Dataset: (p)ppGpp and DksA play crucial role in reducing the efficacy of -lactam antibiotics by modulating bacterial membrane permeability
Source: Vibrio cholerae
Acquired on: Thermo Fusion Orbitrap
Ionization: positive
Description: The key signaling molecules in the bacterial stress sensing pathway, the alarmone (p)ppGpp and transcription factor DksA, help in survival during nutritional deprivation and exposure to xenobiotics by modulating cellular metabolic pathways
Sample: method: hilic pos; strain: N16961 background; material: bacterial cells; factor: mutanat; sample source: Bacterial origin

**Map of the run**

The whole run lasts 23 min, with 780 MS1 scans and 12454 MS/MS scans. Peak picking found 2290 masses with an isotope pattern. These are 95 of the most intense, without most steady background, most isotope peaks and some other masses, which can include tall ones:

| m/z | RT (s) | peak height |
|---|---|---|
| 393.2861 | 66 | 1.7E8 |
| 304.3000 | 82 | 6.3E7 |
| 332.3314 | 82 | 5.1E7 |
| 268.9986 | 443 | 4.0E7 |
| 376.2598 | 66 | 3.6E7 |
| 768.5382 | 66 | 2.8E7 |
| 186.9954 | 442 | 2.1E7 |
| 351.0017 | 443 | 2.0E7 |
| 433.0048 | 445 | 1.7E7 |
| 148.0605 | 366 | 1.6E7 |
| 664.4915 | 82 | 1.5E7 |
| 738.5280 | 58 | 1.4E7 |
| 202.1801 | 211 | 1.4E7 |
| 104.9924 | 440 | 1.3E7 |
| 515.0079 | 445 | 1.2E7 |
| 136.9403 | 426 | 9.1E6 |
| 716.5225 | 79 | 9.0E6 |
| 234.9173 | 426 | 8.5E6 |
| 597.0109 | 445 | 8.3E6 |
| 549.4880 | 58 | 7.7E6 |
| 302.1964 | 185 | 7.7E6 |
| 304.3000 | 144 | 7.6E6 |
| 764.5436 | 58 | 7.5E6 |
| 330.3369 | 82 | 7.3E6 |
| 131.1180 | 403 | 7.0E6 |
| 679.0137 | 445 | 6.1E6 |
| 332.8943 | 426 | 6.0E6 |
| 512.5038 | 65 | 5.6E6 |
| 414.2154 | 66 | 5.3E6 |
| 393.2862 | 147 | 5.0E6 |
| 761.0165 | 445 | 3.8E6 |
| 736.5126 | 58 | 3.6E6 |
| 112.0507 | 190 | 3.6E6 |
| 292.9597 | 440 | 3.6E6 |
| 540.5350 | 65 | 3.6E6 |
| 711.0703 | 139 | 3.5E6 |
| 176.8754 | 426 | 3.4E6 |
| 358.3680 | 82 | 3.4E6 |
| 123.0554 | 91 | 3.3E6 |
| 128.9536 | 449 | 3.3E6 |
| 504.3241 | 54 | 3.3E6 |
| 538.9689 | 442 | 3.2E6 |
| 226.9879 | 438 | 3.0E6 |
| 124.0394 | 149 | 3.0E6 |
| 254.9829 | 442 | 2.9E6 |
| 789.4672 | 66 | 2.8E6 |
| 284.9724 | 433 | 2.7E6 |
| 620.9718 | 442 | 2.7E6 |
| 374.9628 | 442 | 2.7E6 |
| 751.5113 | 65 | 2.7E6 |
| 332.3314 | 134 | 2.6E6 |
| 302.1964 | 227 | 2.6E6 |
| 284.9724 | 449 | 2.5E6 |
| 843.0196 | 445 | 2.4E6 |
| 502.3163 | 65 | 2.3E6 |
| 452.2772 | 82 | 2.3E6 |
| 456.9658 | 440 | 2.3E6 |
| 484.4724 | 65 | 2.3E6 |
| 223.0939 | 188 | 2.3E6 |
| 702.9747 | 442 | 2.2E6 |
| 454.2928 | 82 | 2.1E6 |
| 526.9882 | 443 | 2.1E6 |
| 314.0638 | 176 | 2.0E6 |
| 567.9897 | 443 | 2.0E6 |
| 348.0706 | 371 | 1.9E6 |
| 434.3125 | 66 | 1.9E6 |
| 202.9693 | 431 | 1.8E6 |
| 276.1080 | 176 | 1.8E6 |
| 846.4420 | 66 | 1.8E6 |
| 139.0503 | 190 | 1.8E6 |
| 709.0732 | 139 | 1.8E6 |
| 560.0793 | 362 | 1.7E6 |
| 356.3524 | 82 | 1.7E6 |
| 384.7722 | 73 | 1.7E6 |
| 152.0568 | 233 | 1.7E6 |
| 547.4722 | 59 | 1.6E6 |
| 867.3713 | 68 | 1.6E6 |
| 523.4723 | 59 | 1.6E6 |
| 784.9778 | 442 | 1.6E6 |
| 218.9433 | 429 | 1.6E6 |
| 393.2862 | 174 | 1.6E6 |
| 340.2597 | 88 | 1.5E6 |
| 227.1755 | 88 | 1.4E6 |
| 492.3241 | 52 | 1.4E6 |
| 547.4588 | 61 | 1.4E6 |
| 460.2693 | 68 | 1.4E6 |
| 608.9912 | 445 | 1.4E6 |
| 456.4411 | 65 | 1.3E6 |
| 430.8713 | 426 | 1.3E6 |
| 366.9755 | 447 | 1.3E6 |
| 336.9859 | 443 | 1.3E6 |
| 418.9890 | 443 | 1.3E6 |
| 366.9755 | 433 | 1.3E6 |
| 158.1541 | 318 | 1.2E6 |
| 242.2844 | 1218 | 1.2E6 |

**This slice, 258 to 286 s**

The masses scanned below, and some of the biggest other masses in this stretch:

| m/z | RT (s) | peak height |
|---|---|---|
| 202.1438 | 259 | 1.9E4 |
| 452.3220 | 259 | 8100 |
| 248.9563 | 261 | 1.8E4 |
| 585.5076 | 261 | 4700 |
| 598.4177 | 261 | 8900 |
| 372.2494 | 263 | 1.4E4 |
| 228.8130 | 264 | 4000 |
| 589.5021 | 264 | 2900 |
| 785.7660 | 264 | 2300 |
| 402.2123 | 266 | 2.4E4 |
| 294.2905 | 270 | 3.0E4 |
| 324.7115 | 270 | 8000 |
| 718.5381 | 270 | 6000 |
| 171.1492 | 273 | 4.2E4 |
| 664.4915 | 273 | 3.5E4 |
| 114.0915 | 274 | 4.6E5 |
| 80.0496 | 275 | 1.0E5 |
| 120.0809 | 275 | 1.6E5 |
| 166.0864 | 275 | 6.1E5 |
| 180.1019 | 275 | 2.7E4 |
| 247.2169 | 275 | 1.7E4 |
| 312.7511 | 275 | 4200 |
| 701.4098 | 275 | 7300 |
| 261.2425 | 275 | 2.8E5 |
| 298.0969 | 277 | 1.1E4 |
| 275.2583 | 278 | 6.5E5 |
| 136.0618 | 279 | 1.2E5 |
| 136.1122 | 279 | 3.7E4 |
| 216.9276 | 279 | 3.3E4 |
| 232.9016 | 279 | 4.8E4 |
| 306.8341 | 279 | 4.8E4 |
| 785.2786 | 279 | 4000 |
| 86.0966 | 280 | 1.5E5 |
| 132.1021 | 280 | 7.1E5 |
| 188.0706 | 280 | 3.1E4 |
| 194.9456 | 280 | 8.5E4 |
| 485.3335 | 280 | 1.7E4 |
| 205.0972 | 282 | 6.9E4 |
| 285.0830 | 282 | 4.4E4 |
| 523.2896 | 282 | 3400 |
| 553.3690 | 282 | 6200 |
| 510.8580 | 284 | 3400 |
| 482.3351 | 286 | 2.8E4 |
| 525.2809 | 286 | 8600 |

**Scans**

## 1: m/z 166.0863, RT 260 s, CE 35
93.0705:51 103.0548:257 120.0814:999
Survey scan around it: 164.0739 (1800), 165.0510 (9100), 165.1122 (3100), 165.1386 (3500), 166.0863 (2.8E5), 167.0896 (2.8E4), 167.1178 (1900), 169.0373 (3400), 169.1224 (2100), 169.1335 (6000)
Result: C9H11NO2, seen as [M+H]+. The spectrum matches Phenylalanine, NC(Cc1ccccc1)C(=O)O (MSI level 2). Belongs to Organic acids and derivatives > Carboxylic acids and derivatives.
Peak assignments: m/z 120.0814 C8H10N+ (CH2O2 lost); m/z 103.0548 C8H7+ (CH5NO2 lost); m/z 93.0705 C7H9+ (C2H3NO2 lost)

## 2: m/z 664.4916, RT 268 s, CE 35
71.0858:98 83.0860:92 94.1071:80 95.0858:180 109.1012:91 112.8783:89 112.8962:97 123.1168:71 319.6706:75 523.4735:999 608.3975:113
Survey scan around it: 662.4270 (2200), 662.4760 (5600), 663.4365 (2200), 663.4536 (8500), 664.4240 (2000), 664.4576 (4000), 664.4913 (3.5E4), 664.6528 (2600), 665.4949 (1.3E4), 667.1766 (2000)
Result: PE 30:0, C35H70NO8P, [M+H]+; phosphatidylethanolamine by its class-specific fragments.
Peak assignments: m/z 523.4735 C33H63O4+ (C2H8NO4P lost); m/z 123.1168 C9H15+; m/z 109.1012 C8H13+; m/z 95.0858 C7H11+; m/z 83.0860 C6H11+; m/z 71.0858 C5H11+

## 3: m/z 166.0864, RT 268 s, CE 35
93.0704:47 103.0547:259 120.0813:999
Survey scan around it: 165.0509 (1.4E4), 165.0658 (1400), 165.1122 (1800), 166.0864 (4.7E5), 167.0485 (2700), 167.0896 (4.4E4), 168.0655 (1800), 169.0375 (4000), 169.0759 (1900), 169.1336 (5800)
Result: Phenylalanine, C9H11NO2, [M+H]+, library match (level 2). SMILES NC(Cc1ccccc1)C(=O)O. Belongs to Carboxylic acids and derivatives.
Peak assignments: m/z 120.0813 C8H10N+ (CH2O2 lost); m/z 103.0547 C8H7+ (CH5NO2 lost); m/z 93.0704 C7H9+ (C2H3NO2 lost)

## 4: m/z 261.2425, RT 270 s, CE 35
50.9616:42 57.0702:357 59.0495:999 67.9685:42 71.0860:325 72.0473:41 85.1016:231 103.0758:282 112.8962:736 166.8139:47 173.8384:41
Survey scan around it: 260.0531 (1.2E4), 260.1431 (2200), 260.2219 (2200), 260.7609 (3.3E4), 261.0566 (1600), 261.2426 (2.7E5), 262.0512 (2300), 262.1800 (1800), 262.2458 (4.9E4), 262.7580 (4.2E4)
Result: Ion C15H33O3+, likely [M+H]+ of C15H32O3; structure open. (p = 0.96). Class: Organooxygen compounds.
Peak assignments: m/z 103.0758 C5H11O2+ (C10H22O lost); m/z 85.1016 C6H13+ (C9H20O3 lost); m/z 71.0860 C5H11+ (C10H22O3 lost); m/z 59.0495 C3H7O+; m/z 57.0702 C4H9+
Possible structures for C15H32O3 [M+H]+ (probability): 0.45 1-[2-(2-methoxyethoxy)ethoxy]decane, CCCCCCCCCCOCCOCCOC; 0.55 something else

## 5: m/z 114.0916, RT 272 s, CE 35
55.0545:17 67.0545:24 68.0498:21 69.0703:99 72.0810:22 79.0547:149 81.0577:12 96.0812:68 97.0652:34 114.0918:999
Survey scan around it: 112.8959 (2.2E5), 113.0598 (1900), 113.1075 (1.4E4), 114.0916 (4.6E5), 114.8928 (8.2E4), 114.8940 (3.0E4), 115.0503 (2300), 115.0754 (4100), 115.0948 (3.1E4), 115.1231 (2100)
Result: The ion is C6H12NO+. (p = 1.00).
Peak assignments: m/z 114.0918 precursor; m/z 97.0652 C6H9O+ (NH3 lost); m/z 96.0812 C6H10N+ (H2O lost); m/z 79.0547 C6H7+ (H2O + NH3 lost); m/z 72.0810 C4H10N+ (C2H2O lost); m/z 69.0703 C5H9+ (CH3NO lost); m/z 68.0498 C4H6N+ (C2H6O lost); m/z 67.0545 C5H7+ (CH5NO lost); m/z 55.0545 C4H7+ (C2H5NO lost)

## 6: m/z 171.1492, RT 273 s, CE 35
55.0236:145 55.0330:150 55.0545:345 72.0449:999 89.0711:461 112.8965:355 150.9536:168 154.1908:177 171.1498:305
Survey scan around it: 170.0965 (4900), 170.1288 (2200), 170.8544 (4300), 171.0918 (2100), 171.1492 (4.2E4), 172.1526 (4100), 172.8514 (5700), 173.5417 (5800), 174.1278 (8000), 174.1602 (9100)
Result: Ion C9H19N2O+, likely [M+H]+ of C9H18N2O; structure open. (p = 0.93).
Peak assignments: m/z 171.1498 precursor; m/z 89.0711 C3H9N2O+ (C6H10 lost); m/z 72.0449 C3H6NO+ (C6H13N lost); m/z 55.0545 C4H7+ (C5H12N2O lost)
Possible structures for C9H18N2O [M+H]+ (probability): 0.19 3-Cyclohexyl-1,1-dimethylurea, CN(C)C(=O)NC1CCCCC1; 0.81 something else

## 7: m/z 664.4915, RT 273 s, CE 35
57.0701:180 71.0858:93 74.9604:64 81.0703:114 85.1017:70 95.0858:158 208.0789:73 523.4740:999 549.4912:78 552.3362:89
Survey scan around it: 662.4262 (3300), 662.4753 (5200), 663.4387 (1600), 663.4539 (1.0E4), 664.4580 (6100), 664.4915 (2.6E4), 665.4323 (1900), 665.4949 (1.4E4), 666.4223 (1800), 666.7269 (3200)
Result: phosphatidylethanolamine; PE 30:0; C35H70NO8P; [M+H]+.
Peak assignments: m/z 523.4740 C33H63O4+ (C2H8NO4P lost); m/z 95.0858 C7H11+; m/z 85.1017 C6H13+; m/z 81.0703 C6H9+; m/z 71.0858 C5H11+; m/z 57.0701 C4H9+

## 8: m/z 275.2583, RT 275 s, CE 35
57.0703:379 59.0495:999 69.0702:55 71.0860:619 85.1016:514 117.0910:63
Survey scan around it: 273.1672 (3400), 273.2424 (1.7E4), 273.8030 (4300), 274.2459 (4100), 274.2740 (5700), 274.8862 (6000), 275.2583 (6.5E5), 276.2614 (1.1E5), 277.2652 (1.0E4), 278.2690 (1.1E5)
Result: Ion C16H35O3+, likely [M+H]+ of C16H34O3; structure open. (p = 0.99).
Peak assignments: m/z 117.0910 C6H13O2+ (C10H22O lost); m/z 85.1016 C6H13+ (C10H22O3 lost); m/z 71.0860 C5H11+; m/z 69.0702 C5H9+; m/z 59.0495 C3H7O+; m/z 57.0703 C4H9+
Possible structures for C16H34O3 [M+H]+ (probability): 0.11 1-(1-decoxypropan-2-yloxy)propan-2-ol, CCCCCCCCCCOCC(C)OCC(C)O; 0.08 CC(C)CCCC(C)CCOCC(C)OCC(C)O (in silico); 0.81 something else

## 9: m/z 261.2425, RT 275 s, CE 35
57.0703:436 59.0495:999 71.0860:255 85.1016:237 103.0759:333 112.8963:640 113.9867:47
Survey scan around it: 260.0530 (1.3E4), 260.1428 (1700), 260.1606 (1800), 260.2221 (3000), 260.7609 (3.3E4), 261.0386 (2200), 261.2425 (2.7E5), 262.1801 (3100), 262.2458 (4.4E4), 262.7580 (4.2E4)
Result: Ion C15H33O3+, likely [M+H]+ of C15H32O3; structure open. (p = 0.97). Class: Organooxygen compounds.
Peak assignments: m/z 103.0759 C5H11O2+ (C10H22O lost); m/z 85.1016 C6H13+ (C9H20O3 lost); m/z 71.0860 C5H11+ (C10H22O3 lost); m/z 59.0495 C3H7O+; m/z 57.0703 C4H9+
Possible structures for C15H32O3 [M+H]+ (probability): 0.45 1-[2-(2-methoxyethoxy)ethoxy]decane, CCCCCCCCCCOCCOCCOC; 0.55 something else

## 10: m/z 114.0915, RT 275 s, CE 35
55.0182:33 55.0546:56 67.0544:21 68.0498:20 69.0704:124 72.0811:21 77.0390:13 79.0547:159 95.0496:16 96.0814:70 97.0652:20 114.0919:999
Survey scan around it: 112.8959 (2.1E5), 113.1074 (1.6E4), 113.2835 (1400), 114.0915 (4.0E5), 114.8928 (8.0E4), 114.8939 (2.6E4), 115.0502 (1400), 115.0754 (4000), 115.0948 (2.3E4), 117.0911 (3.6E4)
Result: The ion is C6H12NO+. (p = 1.00).
Peak assignments: m/z 114.0919 precursor; m/z 97.0652 C6H9O+ (NH3 lost); m/z 96.0814 C6H10N+ (H2O lost); m/z 79.0547 C6H7+ (H2O + NH3 lost); m/z 72.0811 C4H10N+ (C2H2O lost); m/z 69.0704 C5H9+ (CH3NO lost); m/z 68.0498 C4H6N+ (C2H6O lost); m/z 67.0544 C5H7+ (CH5NO lost); m/z 55.0546 C4H7+ (C2H5NO lost); m/z 55.0182 C3H3O+ (C3H9N lost)

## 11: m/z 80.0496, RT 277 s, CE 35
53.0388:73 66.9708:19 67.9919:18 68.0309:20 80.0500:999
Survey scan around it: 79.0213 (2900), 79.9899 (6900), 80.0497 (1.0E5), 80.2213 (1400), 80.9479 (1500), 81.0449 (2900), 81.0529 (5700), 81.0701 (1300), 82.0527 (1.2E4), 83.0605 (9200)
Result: The ion is C5H6N+. (p = 1.00).
Peak assignments: m/z 80.0500 precursor; m/z 53.0388 C4H5+ (HCN lost)

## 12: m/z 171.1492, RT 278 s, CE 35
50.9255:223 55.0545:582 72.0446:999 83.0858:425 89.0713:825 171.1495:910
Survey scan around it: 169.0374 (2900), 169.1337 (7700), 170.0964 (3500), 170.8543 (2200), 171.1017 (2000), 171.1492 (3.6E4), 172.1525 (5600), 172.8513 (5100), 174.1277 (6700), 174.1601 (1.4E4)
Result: Ion C9H19N2O+, likely [M+H]+ of C9H18N2O; structure open. (p = 0.98).
Peak assignments: m/z 171.1495 precursor; m/z 89.0713 C3H9N2O+ (C6H10 lost); m/z 83.0858 C6H11+ (C3H8N2O lost); m/z 72.0446 C3H6NO+ (C6H13N lost); m/z 55.0545 C4H7+ (C5H12N2O lost)
Possible structures for C9H18N2O [M+H]+ (probability): 0.26 3-Cyclohexyl-1,1-dimethylurea, CN(C)C(=O)NC1CCCCC1; 0.74 something else

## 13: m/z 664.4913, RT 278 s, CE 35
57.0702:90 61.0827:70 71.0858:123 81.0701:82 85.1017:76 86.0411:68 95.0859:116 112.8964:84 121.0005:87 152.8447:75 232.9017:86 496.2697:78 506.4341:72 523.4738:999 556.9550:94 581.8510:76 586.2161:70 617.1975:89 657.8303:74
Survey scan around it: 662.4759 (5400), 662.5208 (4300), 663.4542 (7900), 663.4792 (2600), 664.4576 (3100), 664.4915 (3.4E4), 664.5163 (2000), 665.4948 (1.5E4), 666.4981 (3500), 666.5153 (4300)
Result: [M+H]+ of PE 30:0, C35H70NO8P (rule-based lipid annotation).
Peak assignments: m/z 523.4738 C33H63O4+ (C2H8NO4P lost); m/z 506.4341 C28H61NO4P+ (C7H10O4 lost); m/z 95.0859 C7H11+; m/z 85.1017 C6H13+; m/z 81.0701 C6H9+; m/z 71.0858 C5H11+; m/z 57.0702 C4H9+

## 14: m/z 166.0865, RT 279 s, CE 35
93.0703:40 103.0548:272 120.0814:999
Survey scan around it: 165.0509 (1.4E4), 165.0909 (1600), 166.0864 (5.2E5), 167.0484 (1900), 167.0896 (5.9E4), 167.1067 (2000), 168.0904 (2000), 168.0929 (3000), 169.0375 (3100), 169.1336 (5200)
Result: [M+H]+ of Phenylalanine (C9H11NO2); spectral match. NC(Cc1ccccc1)C(=O)O. (Organic acids and derivatives / Carboxylic acids and derivatives).
Peak assignments: m/z 120.0814 C8H10N+ (CH2O2 lost); m/z 103.0548 C8H7+ (CH5NO2 lost); m/z 93.0703 C7H9+ (C2H3NO2 lost)

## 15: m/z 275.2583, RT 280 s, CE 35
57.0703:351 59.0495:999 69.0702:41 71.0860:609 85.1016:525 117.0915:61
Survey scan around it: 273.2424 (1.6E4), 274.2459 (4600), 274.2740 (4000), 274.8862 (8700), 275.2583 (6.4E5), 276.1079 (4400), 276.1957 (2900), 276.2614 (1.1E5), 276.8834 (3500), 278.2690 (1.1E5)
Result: Ion C16H35O3+, likely [M+H]+ of C16H34O3; structure open. (p = 0.99).
Peak assignments: m/z 117.0915 C6H13O2+ (C10H22O lost); m/z 85.1016 C6H13+ (C10H22O3 lost); m/z 71.0860 C5H11+; m/z 69.0702 C5H9+; m/z 59.0495 C3H7O+; m/z 57.0703 C4H9+
Possible structures for C16H34O3 [M+H]+ (probability): 0.11 1-(1-decoxypropan-2-yloxy)propan-2-ol, CCCCCCCCCCOCC(C)OCC(C)O; 0.08 CC(C)CCCC(C)CCOCC(C)OCC(C)O (in silico); 0.81 something else

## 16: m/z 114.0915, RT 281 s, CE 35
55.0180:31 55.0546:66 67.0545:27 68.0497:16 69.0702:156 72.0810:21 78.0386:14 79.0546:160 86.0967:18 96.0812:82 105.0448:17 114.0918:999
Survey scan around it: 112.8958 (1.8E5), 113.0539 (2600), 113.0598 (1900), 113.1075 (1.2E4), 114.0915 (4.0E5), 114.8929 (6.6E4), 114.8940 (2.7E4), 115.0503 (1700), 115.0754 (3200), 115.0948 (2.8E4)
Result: The ion is C6H12NO+. (p = 1.00).
Peak assignments: m/z 114.0918 precursor; m/z 96.0812 C6H10N+ (H2O lost); m/z 86.0967 C5H12N+ (CO lost); m/z 79.0546 C6H7+ (H2O + NH3 lost); m/z 72.0810 C4H10N+ (C2H2O lost); m/z 69.0702 C5H9+ (CH3NO lost); m/z 68.0497 C4H6N+ (C2H6O lost); m/z 67.0545 C5H7+ (CH5NO lost); m/z 55.0546 C4H7+ (C2H5NO lost); m/z 55.0180 C3H3O+ (C3H9N lost)

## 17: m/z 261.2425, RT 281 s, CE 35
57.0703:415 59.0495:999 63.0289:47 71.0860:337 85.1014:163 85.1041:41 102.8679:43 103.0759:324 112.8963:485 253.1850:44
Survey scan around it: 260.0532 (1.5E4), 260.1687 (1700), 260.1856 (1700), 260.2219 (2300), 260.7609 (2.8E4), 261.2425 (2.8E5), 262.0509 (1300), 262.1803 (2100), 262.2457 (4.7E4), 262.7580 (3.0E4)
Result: Ion C15H33O3+, likely [M+H]+ of C15H32O3; structure open. (p = 0.97). Class: Organooxygen compounds.
Peak assignments: m/z 103.0759 C5H11O2+ (C10H22O lost); m/z 85.1014 C6H13+ (C9H20O3 lost); m/z 71.0860 C5H11+ (C10H22O3 lost); m/z 59.0495 C3H7O+; m/z 57.0703 C4H9+
Possible structures for C15H32O3 [M+H]+ (probability): 0.45 1-[2-(2-methoxyethoxy)ethoxy]decane, CCCCCCCCCCOCCOCCOC; 0.55 something else

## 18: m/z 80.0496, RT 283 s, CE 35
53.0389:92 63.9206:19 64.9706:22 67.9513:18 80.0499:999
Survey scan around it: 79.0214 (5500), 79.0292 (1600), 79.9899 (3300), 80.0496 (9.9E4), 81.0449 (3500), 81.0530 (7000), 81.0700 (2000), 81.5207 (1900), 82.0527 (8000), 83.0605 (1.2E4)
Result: The ion is C5H6N+. (p = 1.00).
Peak assignments: m/z 80.0499 precursor; m/z 53.0389 C4H5+ (HCN lost)

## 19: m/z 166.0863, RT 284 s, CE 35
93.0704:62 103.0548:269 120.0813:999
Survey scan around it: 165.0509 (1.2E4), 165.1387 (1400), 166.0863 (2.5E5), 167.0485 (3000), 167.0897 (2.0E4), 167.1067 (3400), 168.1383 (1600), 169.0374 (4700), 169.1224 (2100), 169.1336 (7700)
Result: [M+H]+, C9H11NO2, NC(Cc1ccccc1)C(=O)O, Phenylalanine [level 2]. Compound class: Organic acids and derivatives / Carboxylic acids and derivatives.
Peak assignments: m/z 120.0813 C8H10N+ phenylalanine immonium; m/z 103.0548 C8H7+ (CH5NO2 lost); m/z 93.0704 C7H9+ (C2H3NO2 lost)

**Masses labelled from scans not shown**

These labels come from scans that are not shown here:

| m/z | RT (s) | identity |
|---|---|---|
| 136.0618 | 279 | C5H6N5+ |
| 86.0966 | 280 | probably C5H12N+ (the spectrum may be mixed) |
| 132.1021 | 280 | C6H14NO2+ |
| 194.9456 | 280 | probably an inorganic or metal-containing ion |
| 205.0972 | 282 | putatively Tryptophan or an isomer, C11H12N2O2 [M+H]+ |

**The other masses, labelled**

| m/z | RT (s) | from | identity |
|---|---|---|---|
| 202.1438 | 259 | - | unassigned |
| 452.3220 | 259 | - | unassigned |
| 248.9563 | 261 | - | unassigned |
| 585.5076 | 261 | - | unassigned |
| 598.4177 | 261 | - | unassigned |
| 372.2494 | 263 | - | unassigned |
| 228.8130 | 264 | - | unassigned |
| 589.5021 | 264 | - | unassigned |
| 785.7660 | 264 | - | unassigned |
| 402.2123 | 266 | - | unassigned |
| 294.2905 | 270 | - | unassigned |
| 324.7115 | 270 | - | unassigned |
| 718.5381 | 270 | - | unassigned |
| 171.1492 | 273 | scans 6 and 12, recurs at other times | probably C9H18N2O [M+H]+ (perhaps background, or a peak's tail) |
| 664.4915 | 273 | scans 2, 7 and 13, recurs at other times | PE 30:0, C35H70NO8P [M+H]+ (perhaps background, or a peak's tail) |
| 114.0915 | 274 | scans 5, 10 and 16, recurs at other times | C6H12NO+ (perhaps background, or a peak's tail) |
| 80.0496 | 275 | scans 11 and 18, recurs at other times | C5H6N+ (perhaps background, or a peak's tail) |
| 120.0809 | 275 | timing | probably an in-source fragment of the molecule that gives 166.0864 (putatively Phenylalanine) |
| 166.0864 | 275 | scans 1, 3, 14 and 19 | putatively Phenylalanine, C9H11NO2 [M+H]+ |
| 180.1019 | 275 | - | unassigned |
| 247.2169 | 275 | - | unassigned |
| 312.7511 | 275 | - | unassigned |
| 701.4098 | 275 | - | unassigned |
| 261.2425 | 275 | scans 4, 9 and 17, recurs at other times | probably C15H32O3 [M+H]+ (perhaps background, or a peak's tail) |
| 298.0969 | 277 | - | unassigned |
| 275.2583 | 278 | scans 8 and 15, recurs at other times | probably C16H34O3 [M+H]+ (perhaps background, or a peak's tail) |
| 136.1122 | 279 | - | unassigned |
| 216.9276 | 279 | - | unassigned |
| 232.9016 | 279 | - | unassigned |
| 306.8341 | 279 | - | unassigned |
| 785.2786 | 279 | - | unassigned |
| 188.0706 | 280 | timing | probably [M+H-NH3]+ of the molecule that gives 205.0972 (putatively Tryptophan or an isomer) |
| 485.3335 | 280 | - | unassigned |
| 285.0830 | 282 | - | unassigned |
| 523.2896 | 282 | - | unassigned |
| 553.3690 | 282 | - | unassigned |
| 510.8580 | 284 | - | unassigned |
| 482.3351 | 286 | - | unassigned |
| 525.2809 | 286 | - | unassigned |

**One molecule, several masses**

- At 275 s, 2 masses probably come from one molecule, putatively Phenylalanine (C9H11NO2): 166.0864 [M+H]+ and 120.0809 fragment.
- At 282 s, 2 masses probably come from one molecule, putatively Tryptophan or an isomer (C11H12N2O2): 205.0972 [M+H]+ and 188.0706 [M+H-NH3]+.